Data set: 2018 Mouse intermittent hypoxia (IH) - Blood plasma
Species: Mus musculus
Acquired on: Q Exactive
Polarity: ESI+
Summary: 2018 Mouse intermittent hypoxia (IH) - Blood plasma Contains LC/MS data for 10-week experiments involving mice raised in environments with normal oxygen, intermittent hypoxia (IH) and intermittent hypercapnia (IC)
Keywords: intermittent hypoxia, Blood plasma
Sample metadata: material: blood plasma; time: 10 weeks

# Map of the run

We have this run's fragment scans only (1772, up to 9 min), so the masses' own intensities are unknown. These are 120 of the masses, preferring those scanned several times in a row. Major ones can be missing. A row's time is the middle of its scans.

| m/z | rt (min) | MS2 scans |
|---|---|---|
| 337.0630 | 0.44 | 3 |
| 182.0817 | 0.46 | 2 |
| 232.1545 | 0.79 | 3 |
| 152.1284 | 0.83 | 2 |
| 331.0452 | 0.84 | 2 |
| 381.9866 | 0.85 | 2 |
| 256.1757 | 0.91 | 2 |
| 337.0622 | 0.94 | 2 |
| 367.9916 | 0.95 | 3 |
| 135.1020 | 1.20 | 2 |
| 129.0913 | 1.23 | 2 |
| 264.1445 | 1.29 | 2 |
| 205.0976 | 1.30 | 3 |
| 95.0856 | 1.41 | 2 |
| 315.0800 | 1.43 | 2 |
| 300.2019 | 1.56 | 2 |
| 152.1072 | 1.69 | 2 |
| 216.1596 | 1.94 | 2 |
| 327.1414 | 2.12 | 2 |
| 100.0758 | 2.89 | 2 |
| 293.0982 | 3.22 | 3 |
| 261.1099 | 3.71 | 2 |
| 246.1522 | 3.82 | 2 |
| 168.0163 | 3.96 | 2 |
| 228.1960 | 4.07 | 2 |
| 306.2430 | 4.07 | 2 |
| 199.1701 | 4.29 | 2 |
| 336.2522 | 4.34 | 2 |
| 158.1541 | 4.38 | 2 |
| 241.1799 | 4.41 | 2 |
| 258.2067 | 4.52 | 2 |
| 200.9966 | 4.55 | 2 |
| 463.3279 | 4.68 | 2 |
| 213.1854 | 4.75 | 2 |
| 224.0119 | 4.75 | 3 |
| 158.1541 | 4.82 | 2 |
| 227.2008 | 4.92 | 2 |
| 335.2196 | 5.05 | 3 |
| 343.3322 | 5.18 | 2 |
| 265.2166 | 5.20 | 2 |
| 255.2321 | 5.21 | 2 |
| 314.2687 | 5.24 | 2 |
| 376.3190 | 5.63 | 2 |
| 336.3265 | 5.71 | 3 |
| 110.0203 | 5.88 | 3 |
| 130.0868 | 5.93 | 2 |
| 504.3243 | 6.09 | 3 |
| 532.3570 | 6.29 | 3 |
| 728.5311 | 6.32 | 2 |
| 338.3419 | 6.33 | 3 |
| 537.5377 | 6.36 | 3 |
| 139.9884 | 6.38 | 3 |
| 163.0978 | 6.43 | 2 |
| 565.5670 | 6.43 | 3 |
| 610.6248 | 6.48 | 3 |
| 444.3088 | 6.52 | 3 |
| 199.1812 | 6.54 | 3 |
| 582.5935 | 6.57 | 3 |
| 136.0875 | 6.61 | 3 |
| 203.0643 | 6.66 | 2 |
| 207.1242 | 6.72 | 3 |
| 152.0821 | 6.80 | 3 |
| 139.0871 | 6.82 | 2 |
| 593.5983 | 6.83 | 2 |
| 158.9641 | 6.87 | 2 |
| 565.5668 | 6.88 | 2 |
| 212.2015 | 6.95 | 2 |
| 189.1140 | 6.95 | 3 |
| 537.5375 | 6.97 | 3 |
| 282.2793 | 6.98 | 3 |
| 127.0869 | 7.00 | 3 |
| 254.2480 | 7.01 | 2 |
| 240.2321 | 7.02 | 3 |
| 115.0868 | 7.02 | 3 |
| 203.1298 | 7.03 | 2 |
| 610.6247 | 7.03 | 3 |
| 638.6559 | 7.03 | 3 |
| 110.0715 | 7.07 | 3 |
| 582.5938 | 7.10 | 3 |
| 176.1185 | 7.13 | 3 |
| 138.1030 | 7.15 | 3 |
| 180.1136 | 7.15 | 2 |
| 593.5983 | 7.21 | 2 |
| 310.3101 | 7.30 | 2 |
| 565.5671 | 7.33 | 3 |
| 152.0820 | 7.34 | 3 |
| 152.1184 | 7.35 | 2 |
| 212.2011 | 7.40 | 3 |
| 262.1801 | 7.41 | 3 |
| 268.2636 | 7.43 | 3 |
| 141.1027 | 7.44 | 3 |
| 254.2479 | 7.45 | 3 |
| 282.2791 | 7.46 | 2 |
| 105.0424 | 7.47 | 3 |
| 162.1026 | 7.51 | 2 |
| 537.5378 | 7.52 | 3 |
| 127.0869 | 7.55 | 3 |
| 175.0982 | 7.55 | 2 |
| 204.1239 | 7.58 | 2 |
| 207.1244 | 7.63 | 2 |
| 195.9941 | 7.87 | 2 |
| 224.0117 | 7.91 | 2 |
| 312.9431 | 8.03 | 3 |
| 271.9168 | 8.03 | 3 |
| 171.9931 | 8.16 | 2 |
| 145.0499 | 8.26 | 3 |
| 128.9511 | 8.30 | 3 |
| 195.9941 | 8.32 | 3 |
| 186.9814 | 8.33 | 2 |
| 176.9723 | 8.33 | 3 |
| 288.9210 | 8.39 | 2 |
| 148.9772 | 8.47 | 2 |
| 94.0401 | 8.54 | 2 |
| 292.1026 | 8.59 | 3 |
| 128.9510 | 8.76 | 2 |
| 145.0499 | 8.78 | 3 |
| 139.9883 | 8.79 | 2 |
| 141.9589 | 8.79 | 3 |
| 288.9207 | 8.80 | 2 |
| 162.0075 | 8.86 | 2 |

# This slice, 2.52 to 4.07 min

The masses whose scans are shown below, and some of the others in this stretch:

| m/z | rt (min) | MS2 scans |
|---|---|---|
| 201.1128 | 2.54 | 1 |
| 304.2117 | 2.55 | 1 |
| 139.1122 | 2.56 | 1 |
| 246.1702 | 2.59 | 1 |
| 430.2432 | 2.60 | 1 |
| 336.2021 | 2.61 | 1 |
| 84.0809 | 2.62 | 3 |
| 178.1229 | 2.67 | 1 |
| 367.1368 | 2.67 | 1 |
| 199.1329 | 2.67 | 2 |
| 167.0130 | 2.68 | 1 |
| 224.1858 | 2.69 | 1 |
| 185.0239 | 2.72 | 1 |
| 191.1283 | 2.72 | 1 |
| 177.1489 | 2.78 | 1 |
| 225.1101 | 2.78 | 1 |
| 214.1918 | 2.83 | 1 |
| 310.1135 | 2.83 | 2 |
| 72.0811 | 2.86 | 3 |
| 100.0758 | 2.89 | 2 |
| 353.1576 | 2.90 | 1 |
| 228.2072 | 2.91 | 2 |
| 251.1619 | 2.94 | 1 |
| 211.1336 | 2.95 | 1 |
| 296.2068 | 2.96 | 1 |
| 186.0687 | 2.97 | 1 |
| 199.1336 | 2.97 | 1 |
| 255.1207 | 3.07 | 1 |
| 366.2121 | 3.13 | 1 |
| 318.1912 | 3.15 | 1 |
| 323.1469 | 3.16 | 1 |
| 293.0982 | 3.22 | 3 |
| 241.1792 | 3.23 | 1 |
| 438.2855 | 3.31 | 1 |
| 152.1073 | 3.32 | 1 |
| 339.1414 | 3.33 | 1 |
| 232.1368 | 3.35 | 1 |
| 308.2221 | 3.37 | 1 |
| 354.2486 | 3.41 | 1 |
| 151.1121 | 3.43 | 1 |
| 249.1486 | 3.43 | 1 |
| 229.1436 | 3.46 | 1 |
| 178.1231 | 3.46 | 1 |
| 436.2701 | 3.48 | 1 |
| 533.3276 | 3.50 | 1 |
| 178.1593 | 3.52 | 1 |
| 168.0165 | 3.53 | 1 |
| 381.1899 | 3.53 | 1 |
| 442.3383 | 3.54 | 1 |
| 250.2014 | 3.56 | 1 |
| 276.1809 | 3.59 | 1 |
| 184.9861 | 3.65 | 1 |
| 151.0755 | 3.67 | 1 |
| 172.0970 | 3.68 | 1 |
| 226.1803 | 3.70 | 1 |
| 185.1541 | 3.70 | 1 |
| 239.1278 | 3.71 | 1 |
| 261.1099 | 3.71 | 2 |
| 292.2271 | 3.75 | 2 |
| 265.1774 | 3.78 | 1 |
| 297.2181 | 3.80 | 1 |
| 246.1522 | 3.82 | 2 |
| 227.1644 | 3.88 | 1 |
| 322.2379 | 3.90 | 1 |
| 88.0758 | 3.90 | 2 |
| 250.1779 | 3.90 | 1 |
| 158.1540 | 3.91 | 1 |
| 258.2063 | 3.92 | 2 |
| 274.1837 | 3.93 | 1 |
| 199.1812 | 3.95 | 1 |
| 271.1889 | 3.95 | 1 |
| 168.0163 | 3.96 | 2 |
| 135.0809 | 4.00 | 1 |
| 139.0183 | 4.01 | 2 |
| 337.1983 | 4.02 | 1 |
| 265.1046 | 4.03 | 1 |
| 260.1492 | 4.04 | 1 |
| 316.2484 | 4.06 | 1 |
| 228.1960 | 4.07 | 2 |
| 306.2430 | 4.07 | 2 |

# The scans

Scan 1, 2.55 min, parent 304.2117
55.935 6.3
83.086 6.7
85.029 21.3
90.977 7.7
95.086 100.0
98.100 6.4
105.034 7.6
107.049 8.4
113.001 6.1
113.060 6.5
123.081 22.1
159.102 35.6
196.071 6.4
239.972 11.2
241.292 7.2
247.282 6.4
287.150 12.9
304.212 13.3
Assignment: Ion formula probably C15H30NO5+.
Assigned peaks:
304.212 C15H30NO5+ precursor
159.102 C8H15O3+
123.081 C8H11O+
113.060 C6H9O2+
107.049 C7H7O+
105.034 C7H5O+
95.086 C7H11+
85.029 C4H5O2+
83.086 C6H11+

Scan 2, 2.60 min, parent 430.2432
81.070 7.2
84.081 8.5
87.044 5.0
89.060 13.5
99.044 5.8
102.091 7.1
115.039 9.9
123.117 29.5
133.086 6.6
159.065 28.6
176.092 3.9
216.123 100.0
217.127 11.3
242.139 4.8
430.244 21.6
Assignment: [M+H]+ of C21H35NO8, probably COC(=O)CCC(=O)OCCN1C(C)(C)CC(OC(=O)CCC(=O)OC)CC1(C)C. Class: Carboxylic acids and derivatives.
Candidates for C21H35NO8 [M+H]+, with the chance of each:
COC(=O)CCC(=O)OCCN1C(C)(C)CC(OC(=O)CCC(=O)OC)CC1(C)C 0.78
none of these 0.22
Assigned peaks:
430.244 C21H36NO8+ precursor
242.139 C12H20NO4+
216.123 C10H18NO4+
159.065 C7H11O4+
133.086 C6H13O3+
123.117 C9H15+
115.039 C5H7O3+
102.091 C5H12NO+
99.044 C5H7O2+
89.060 C4H9O2+
87.044 C4H7O2+
84.081 C5H10N+ tetrahydropyridinium (piperidine type)
81.070 C6H9+

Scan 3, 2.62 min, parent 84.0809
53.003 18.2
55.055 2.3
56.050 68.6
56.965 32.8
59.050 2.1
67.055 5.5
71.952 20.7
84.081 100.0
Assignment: Ion formula C5H10N+; adduct and structure open.

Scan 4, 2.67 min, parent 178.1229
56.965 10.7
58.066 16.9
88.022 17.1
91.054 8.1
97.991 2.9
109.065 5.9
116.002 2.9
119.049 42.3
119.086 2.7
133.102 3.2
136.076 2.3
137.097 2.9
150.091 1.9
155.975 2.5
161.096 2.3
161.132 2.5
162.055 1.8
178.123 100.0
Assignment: Ion formula probably C11H16NO+.
Candidates for C11H16NO [M]+, with the chance of each:
trimethyl(phenacyl)azanium, C[N+](C)(C)CC(=O)c1ccccc1 0.10
(2-formylphenyl)methyl-trimethylazanium, C[N+](C)(C)Cc1ccccc1C=O 0.07
(3-formylphenyl)methyl-trimethylazanium, C[N+](C)(C)Cc1cccc(C=O)c1 0.06
(4-formylphenyl)methyl-trimethylazanium, C[N+](C)(C)Cc1ccc(C=O)cc1 0.05
none of these 0.72
Assigned peaks:
178.123 C11H16NO+ precursor
161.096 C11H13O+ (loss of NH3)
150.091 C9H12NO+ (loss of C2H4)
137.097 C9H13O+ (loss of C2H3N)
136.076 C8H10NO+ (loss of C3H6)
133.102 C10H13+ (loss of CH3NO)
119.086 C9H11+ (loss of C2H5NO)
119.049 C8H7O+ (loss of C3H9N)
109.065 C7H9O+ (loss of C4H7N)
91.054 C7H7+ (loss of C4H9NO)
58.066 C3H8N+

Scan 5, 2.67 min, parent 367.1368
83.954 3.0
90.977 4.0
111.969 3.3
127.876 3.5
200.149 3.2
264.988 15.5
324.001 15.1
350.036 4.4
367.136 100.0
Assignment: Ion formula probably C16H24NaO8+. This ion alone may not settle the call.

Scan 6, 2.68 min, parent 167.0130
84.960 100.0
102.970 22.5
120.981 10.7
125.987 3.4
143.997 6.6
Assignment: Likely inorganic or metal-containing ion.

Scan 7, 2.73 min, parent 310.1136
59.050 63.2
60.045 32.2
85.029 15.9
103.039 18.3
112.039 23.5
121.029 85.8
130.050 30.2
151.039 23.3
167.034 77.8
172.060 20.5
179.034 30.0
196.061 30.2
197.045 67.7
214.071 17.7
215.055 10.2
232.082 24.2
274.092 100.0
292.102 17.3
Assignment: Likely N-acetylneuraminate, CC(=O)NC1C(O)CC(O)(C(=O)O)OC1C(O)C(O)CO or a close isomer (C11H19NO9, [M+H]+). Class: Organooxygen compounds.
Candidates for C11H19NO9 [M+H]+, with the chance of each:
N-acetylneuraminate, CC(=O)NC1C(O)CC(O)(C(=O)O)OC1C(O)C(O)CO 0.36
Aceneuramic acid, CC(=O)NC(C(O)CC(=O)C(=O)O)C(O)C(O)C(O)CO 0.06
CC(=O)NC1C(O)CC(O)(C(=O)O)OC(CO)C(O)C1O 0.05
none of these 0.53
Assigned peaks:
292.102 C11H18NO8+ (loss of H2O)
274.092 C11H16NO7+ (loss of 2 H2O)
232.082 C9H14NO6+ (loss of C2H6O3)
215.055 C9H11O6+
214.071 C9H12NO5+
197.045 C9H9O5+
196.061 C9H10NO4+
179.034 C9H7O4+
172.060 C7H10NO4+
167.034 C8H7O4+
151.039 C8H7O3+
130.050 C5H8NO3+
121.029 C7H5O2+
112.039 C5H6NO2+
103.039 C4H7O3+
85.029 C4H5O2+
60.045 C2H6NO+
59.050 C3H7O+

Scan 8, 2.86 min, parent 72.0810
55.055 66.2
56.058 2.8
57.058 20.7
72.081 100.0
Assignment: Ion formula probably C4H10N+.
Assigned peaks:
72.081 C4H10N+ precursor
55.055 C4H7+ (loss of NH3)

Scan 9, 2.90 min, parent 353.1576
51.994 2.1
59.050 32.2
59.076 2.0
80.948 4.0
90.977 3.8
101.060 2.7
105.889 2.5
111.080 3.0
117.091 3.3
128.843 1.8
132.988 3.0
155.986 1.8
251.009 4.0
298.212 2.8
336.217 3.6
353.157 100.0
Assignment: Low-mass fragments fit 117.091 C6H13O2+, 111.080 C7H11O+, 101.060 C5H9O2+, 59.050 C3H7O+. Tentative formulas, best first: C22H25O2S+, score 0.19.

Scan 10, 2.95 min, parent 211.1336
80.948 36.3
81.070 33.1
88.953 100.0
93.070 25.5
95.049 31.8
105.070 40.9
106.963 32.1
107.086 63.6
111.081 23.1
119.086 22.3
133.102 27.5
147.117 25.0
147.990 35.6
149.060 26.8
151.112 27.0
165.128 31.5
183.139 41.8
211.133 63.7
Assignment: Ion formula C12H19O3+; adduct and structure open.
Assigned peaks:
211.133 C12H19O3+ precursor
183.139 C11H19O2+ (loss of CO)
165.128 C11H17O+ (loss of CH2O2)
151.112 C10H15O+ (loss of C2H4O2)
149.060 C9H9O2+
147.117 C11H15+ (loss of CH2O2 + H2O)
133.102 C10H13+ (loss of C2H6O3)
119.086 C9H11+ (loss of C3H8O3)
111.081 C7H11O+
107.086 C8H11+
105.070 C8H9+
95.049 C6H7O+
93.070 C7H9+
81.070 C6H9+

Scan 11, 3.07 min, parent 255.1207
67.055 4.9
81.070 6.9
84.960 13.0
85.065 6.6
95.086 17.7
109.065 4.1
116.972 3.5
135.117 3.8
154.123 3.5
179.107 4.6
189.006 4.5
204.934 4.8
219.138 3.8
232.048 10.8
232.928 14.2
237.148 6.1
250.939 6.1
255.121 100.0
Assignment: Ion formula probably C11H20NaO5+. This ion alone may not settle the call.

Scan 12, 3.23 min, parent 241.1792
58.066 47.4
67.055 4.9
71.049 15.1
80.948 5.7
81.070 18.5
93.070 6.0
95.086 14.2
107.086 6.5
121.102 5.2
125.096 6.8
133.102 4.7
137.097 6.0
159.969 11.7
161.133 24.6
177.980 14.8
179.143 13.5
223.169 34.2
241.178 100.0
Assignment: Losses from the precursor: H2O to 223.169. Low-mass fragments fit 137.097 C9H13O+, 125.096 C8H13O+, 121.102 C9H13+, 107.086 C8H11+, 95.086 C7H11+, 93.070 C7H9+, 81.070 C6H9+, 71.049 C4H7O+, 67.055 C5H7+.

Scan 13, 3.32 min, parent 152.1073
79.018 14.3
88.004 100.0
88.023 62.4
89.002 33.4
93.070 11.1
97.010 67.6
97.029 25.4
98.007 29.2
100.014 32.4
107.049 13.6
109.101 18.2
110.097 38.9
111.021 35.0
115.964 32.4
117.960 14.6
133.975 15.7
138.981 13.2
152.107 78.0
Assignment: Ion formula probably C9H14NO+. Some main peaks are unassigned, so the spectrum may be mixed.

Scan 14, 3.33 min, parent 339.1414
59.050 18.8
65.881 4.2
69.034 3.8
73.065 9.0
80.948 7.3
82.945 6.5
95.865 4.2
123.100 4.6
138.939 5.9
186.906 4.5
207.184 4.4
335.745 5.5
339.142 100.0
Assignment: Low-mass fragments fit 73.065 C4H9O+, 69.034 C4H5O+, 59.050 C3H7O+.

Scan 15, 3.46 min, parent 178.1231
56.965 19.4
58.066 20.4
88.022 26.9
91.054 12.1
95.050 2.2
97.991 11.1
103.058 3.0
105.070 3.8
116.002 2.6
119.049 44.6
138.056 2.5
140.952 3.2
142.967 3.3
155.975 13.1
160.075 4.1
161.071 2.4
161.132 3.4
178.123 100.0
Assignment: Ion formula probably C11H16NO+.
Candidates for C11H16NO [M]+, with the chance of each:
trimethyl(phenacyl)azanium, C[N+](C)(C)CC(=O)c1ccccc1 0.10
(2-formylphenyl)methyl-trimethylazanium, C[N+](C)(C)Cc1ccccc1C=O 0.07
(3-formylphenyl)methyl-trimethylazanium, C[N+](C)(C)Cc1cccc(C=O)c1 0.06
(4-formylphenyl)methyl-trimethylazanium, C[N+](C)(C)Cc1ccc(C=O)cc1 0.05
none of these 0.72
Assigned peaks:
178.123 C11H16NO+ precursor
119.049 C8H7O+ (loss of C3H9N)
105.070 C8H9+ (loss of C3H7NO)
95.050 C6H7O+ (loss of C5H9N)
91.054 C7H7+ (loss of C4H9NO)
58.066 C3H8N+

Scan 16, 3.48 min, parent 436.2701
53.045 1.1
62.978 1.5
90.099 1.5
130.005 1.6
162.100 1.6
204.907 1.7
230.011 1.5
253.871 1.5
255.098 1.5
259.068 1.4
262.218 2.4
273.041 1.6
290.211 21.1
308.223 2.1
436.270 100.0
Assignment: Ion formula probably C24H38NO6+.
Assigned peaks:
436.270 C24H38NO6+ precursor
308.223 C18H30NO3+
290.211 C18H28NO2+
262.218 C17H28NO+

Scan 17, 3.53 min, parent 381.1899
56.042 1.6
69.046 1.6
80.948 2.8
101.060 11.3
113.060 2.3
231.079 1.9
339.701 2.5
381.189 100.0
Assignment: Low-mass fragments fit 113.060 C6H9O2+, 101.060 C5H9O2+.

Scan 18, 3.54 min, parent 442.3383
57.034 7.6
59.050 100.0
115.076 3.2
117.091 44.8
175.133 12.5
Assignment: [M+NH4]+ of C21H44O8, probably PPG (7), CC(O)COC(C)COC(C)COC(C)COC(C)COC(C)COC(C)CO. Class: Organooxygen compounds.
Candidates for C21H44O8 [M+NH4]+, with the chance of each:
PPG (7), CC(O)COC(C)COC(C)COC(C)COC(C)COC(C)COC(C)CO 0.85
CC(O)COCC(C)OCC(C)OCC(C)OCC(C)OCC(C)OCC(C)O 0.03
none of these 0.12
Assigned peaks:
175.133 C9H19O3+
117.091 C6H13O2+
59.050 C3H7O+
57.034 C3H5O+

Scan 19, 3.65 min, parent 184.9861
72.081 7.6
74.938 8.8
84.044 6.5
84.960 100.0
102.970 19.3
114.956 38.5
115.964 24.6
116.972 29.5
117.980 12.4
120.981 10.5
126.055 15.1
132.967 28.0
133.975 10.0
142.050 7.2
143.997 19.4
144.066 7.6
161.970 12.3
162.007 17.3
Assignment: Unknown.

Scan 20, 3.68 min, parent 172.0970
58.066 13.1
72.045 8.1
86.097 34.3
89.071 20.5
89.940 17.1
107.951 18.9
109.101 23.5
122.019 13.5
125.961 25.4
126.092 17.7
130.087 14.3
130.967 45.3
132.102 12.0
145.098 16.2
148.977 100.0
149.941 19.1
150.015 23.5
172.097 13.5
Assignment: Likely formula C8H13NO3 ([M+H]+, ion C8H14NO3+). Some main peaks are unassigned, so the spectrum may be mixed.

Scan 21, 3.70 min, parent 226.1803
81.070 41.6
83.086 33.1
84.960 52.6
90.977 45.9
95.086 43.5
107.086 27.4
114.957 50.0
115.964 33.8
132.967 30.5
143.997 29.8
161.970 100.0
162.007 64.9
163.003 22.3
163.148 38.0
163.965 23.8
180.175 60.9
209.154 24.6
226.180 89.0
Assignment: Ion formula C13H24NO2+; adduct and structure open. A better scan would help confirm this. Some main peaks are unassigned, so the spectrum may be mixed.

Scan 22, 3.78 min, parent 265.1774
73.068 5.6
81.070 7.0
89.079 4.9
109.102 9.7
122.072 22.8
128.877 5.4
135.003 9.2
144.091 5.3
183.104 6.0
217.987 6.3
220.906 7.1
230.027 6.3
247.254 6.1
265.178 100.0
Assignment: Low-mass fragments fit 122.072 C6H8N3+, 109.102 C8H13+, 81.070 C6H9+.

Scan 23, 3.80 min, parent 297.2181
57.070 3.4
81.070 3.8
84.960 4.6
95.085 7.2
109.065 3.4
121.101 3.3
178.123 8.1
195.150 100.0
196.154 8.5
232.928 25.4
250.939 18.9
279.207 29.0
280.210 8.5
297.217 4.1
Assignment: Likely formula C16H28N2O3 ([M+H]+, ion C16H29N2O3+).
Assigned peaks:
297.217 C16H29N2O3+ precursor
279.207 C16H27N2O2+ (loss of H2O)
195.150 C11H19N2O+
178.123 C11H16NO+
95.085 C7H11+

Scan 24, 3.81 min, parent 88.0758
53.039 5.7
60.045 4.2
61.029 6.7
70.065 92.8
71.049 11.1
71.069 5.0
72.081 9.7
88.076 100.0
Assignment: Likely formula C4H9NO ([M+H]+, ion C4H10NO+).
Candidates for C4H9NO [M+H]+, with the chance of each:
2-(1-Aziridinyl)ethanol, OCCN1CC1 0.23
butanal oxime, CCCC=NO 0.05
none of these 0.72
Assigned peaks:
88.076 C4H10NO+ precursor
71.049 C4H7O+ (loss of NH3)
70.065 C4H8N+ (loss of H2O)
60.045 C2H6NO+ (loss of C2H4)
53.039 C4H5+ (loss of H2O + NH3)

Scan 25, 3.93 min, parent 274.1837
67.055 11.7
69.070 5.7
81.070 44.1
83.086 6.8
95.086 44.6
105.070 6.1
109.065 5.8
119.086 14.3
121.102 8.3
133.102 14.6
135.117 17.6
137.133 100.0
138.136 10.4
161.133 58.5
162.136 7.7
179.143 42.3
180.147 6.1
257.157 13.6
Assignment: Ion formula probably C14H28NO2S+.
Assigned peaks:
257.157 C14H25O2S+ (loss of NH3)
179.143 C12H19O+
161.133 C12H17+
137.133 C10H17+
135.117 C10H15+
133.102 C10H13+
121.102 C9H13+
119.086 C9H11+
109.065 C7H9O+
105.070 C8H9+
95.086 C7H11+
83.086 C6H11+
81.070 C6H9+
69.070 C5H9+
67.055 C5H7+

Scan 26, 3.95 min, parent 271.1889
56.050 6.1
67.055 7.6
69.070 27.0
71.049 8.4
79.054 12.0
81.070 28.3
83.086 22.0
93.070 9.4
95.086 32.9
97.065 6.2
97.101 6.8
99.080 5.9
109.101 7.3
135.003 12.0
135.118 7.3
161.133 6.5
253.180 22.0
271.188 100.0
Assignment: Losses from the precursor: H2O to 253.180. Low-mass fragments fit 109.101 C8H13+, 99.080 C6H11O+, 97.101 C7H13+, 97.065 C6H9O+, 95.086 C7H11+, 93.070 C7H9+, 83.086 C6H11+, 81.070 C6H9+, 79.054 C6H7+, 71.049 C4H7O+, 69.070 C5H9+, 67.055 C5H7+, 56.050 C3H6N+.

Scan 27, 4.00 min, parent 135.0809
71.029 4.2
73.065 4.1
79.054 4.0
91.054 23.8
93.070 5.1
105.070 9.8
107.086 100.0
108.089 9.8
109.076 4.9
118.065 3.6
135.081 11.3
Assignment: Likely formula C9H10O ([M+H]+, ion C9H11O+). Class: Benzene and substituted derivatives.
Candidates for C9H10O [M+H]+, with the chance of each:
3,4-Dimethylbenzaldehyde, Cc1ccc(C=O)cc1C 0.15
2,4-Dimethylbenzaldehyde, Cc1ccc(C=O)c(C)c1 0.07
3,5-Dimethylbenzaldehyde, Cc1cc(C)cc(C=O)c1 0.04
none of these 0.74
Assigned peaks:
135.081 C9H11O+ precursor
107.086 C8H11+ (loss of CO)
105.070 C8H9+ (loss of CH2O)
93.070 C7H9+ (loss of C2H2O)
91.054 C7H7+ (loss of C2H4O)

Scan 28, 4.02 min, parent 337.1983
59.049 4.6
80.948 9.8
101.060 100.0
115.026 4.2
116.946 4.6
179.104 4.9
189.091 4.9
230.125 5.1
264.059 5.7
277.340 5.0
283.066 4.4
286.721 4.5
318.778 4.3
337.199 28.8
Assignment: Low-mass fragments fit 101.060 C5H9O2+.

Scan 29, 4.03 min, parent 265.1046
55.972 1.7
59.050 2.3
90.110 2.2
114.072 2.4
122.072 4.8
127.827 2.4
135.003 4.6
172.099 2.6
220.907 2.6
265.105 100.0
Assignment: Ion formula probably C12H18NaO5+. A better scan would help confirm this.

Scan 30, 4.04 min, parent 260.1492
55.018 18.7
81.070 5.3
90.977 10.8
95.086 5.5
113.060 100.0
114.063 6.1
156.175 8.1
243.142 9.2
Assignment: Tentatively C=C(C)C(=O)OCCOCCOC(=O)C(=C)C (C12H18O5, [M+NH4]+).
Candidates for C12H18O5 [M+NH4]+, with the chance of each:
C=C(C)C(=O)OCCOCCOC(=O)C(=C)C 0.50
none of these 0.50
Assigned peaks:
113.060 C6H9O2+
95.086 C7H11+
81.070 C6H9+
55.018 C3H3O+

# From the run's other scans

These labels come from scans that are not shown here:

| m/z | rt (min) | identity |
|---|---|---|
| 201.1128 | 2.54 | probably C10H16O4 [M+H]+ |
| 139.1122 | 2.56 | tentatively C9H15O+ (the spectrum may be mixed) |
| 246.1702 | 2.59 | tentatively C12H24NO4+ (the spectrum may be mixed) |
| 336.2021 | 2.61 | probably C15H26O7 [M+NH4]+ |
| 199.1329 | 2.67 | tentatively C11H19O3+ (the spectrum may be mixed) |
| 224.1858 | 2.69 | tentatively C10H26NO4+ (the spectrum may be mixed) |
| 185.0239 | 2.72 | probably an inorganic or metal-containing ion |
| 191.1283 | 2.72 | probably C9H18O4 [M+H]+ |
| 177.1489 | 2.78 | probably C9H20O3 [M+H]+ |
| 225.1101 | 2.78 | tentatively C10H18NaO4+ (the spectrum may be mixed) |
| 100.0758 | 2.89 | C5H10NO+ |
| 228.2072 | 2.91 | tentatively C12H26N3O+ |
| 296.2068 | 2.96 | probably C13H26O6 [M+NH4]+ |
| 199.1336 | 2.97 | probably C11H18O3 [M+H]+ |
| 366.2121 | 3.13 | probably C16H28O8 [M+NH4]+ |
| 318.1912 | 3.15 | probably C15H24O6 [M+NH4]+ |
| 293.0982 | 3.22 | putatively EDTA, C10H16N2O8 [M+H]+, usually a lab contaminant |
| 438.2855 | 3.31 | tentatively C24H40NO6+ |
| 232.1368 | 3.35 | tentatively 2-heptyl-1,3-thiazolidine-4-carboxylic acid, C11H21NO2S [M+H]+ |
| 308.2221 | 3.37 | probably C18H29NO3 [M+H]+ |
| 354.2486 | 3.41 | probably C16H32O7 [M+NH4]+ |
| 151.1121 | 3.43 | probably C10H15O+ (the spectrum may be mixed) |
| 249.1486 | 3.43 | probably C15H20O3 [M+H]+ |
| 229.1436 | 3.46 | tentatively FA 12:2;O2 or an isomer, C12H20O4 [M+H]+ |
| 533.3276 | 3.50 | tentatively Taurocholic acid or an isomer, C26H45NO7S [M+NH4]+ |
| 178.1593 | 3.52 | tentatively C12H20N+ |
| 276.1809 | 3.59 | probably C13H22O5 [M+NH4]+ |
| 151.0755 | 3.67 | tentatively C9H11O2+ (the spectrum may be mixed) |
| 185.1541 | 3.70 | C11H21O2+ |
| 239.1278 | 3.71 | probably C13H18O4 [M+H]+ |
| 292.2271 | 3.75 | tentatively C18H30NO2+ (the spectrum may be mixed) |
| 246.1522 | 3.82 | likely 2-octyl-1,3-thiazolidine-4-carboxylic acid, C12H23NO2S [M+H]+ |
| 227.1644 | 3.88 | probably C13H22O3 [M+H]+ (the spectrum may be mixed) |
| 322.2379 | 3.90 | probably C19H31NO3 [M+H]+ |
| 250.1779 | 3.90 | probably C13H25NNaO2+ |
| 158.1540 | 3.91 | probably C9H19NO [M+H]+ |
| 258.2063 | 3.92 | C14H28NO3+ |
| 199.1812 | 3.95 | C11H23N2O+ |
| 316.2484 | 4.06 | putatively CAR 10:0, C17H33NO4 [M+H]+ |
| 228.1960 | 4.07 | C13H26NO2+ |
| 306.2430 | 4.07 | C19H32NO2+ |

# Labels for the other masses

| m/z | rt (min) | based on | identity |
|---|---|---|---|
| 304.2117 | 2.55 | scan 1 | tentatively C15H30NO5+ |
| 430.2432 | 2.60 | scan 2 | likely COC(=O)CCC(=O)OCCN1C(C)(C)CC(OC(=O)CCC(=O)OC)CC1(C)C, C21H35NO8 [M+H]+, usually a lab contaminant |
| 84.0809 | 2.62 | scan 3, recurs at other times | probably C5H10N+ (perhaps background, or a peak's tail) |
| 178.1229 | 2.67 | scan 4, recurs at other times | tentatively C11H16NO+ (perhaps background, or a peak's tail) |
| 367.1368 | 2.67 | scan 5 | tentatively C16H24NaO8+ |
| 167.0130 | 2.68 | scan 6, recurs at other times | probably an inorganic or metal-containing ion (perhaps background, or a peak's tail) |
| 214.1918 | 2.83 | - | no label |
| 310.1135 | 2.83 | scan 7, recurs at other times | likely N-acetylneuraminate or an isomer, C11H19NO9 [M+H]+ (perhaps background, or a peak's tail) |
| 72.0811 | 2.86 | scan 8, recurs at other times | tentatively C4H10N+ (perhaps background, or a peak's tail) |
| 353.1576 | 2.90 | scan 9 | no label |
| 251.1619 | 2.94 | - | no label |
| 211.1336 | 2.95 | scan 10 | C12H19O3+ |
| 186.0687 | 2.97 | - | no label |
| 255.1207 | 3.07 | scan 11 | tentatively C11H20NaO5+ |
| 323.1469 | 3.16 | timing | probably [M+Na]+ of the molecule that gives 318.1912 (C15H24O6) |
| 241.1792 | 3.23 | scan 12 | no label |
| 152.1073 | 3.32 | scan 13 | tentatively C9H14NO+ (the spectrum may be mixed) |
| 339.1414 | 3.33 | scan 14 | no label |
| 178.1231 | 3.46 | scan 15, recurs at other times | tentatively C11H16NO+ (perhaps background, or a peak's tail) |
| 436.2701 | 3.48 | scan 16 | tentatively C24H38NO6+ |
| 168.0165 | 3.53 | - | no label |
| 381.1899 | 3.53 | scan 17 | no label |
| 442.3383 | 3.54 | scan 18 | likely PPG (7), C21H44O8 [M+NH4]+, usually a lab contaminant |
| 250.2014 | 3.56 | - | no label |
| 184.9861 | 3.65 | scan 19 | no label |
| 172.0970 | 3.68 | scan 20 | probably C8H13NO3 [M+H]+ (the spectrum may be mixed) |
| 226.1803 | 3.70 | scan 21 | probably C13H24NO2+ (the spectrum may be mixed) |
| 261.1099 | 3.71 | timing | probably [M+Na]+ of the molecule that gives 239.1278 (C13H18O4) |
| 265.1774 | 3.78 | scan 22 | no label |
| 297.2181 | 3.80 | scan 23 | probably C16H28N2O3 [M+H]+ |
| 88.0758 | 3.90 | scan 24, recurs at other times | probably C4H9NO [M+H]+ (perhaps background, or a peak's tail) |
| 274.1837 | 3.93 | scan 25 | tentatively C14H28NO2S+ |
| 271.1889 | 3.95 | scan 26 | no label |
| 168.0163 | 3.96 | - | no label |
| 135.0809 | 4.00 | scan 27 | probably C9H10O [M+H]+ |
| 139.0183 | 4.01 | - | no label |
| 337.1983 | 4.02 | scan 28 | no label |
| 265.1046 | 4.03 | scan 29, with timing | probably [M+Na]+ of the molecule that gives 260.1492 (tentatively C=C(C)C(=O)OCCOCCOC(=O)C(=C)C), usually a lab contaminant |
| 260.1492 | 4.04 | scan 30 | tentatively C=C(C)C(=O)OCCOCCOC(=O)C(=C)C, C12H18O5 [M+NH4]+, usually a lab contaminant |

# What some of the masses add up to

- At 3.15 min, 2 masses probably come from one molecule, C15H24O6: 318.1912 [M+NH4]+ and 323.1469 [M+Na]+.
- At 3.71 min, 2 masses probably come from one molecule, C13H18O4: 239.1278 [M+H]+ and 261.1099 [M+Na]+.
- At 4.04 min, 2 masses probably come from one molecule, tentatively C=C(C)C(=O)OCCOCCOC(=O)C(=C)C (C12H18O5), usually a lab contaminant: 260.1492 [M+NH4]+ and 265.1046 [M+Na]+.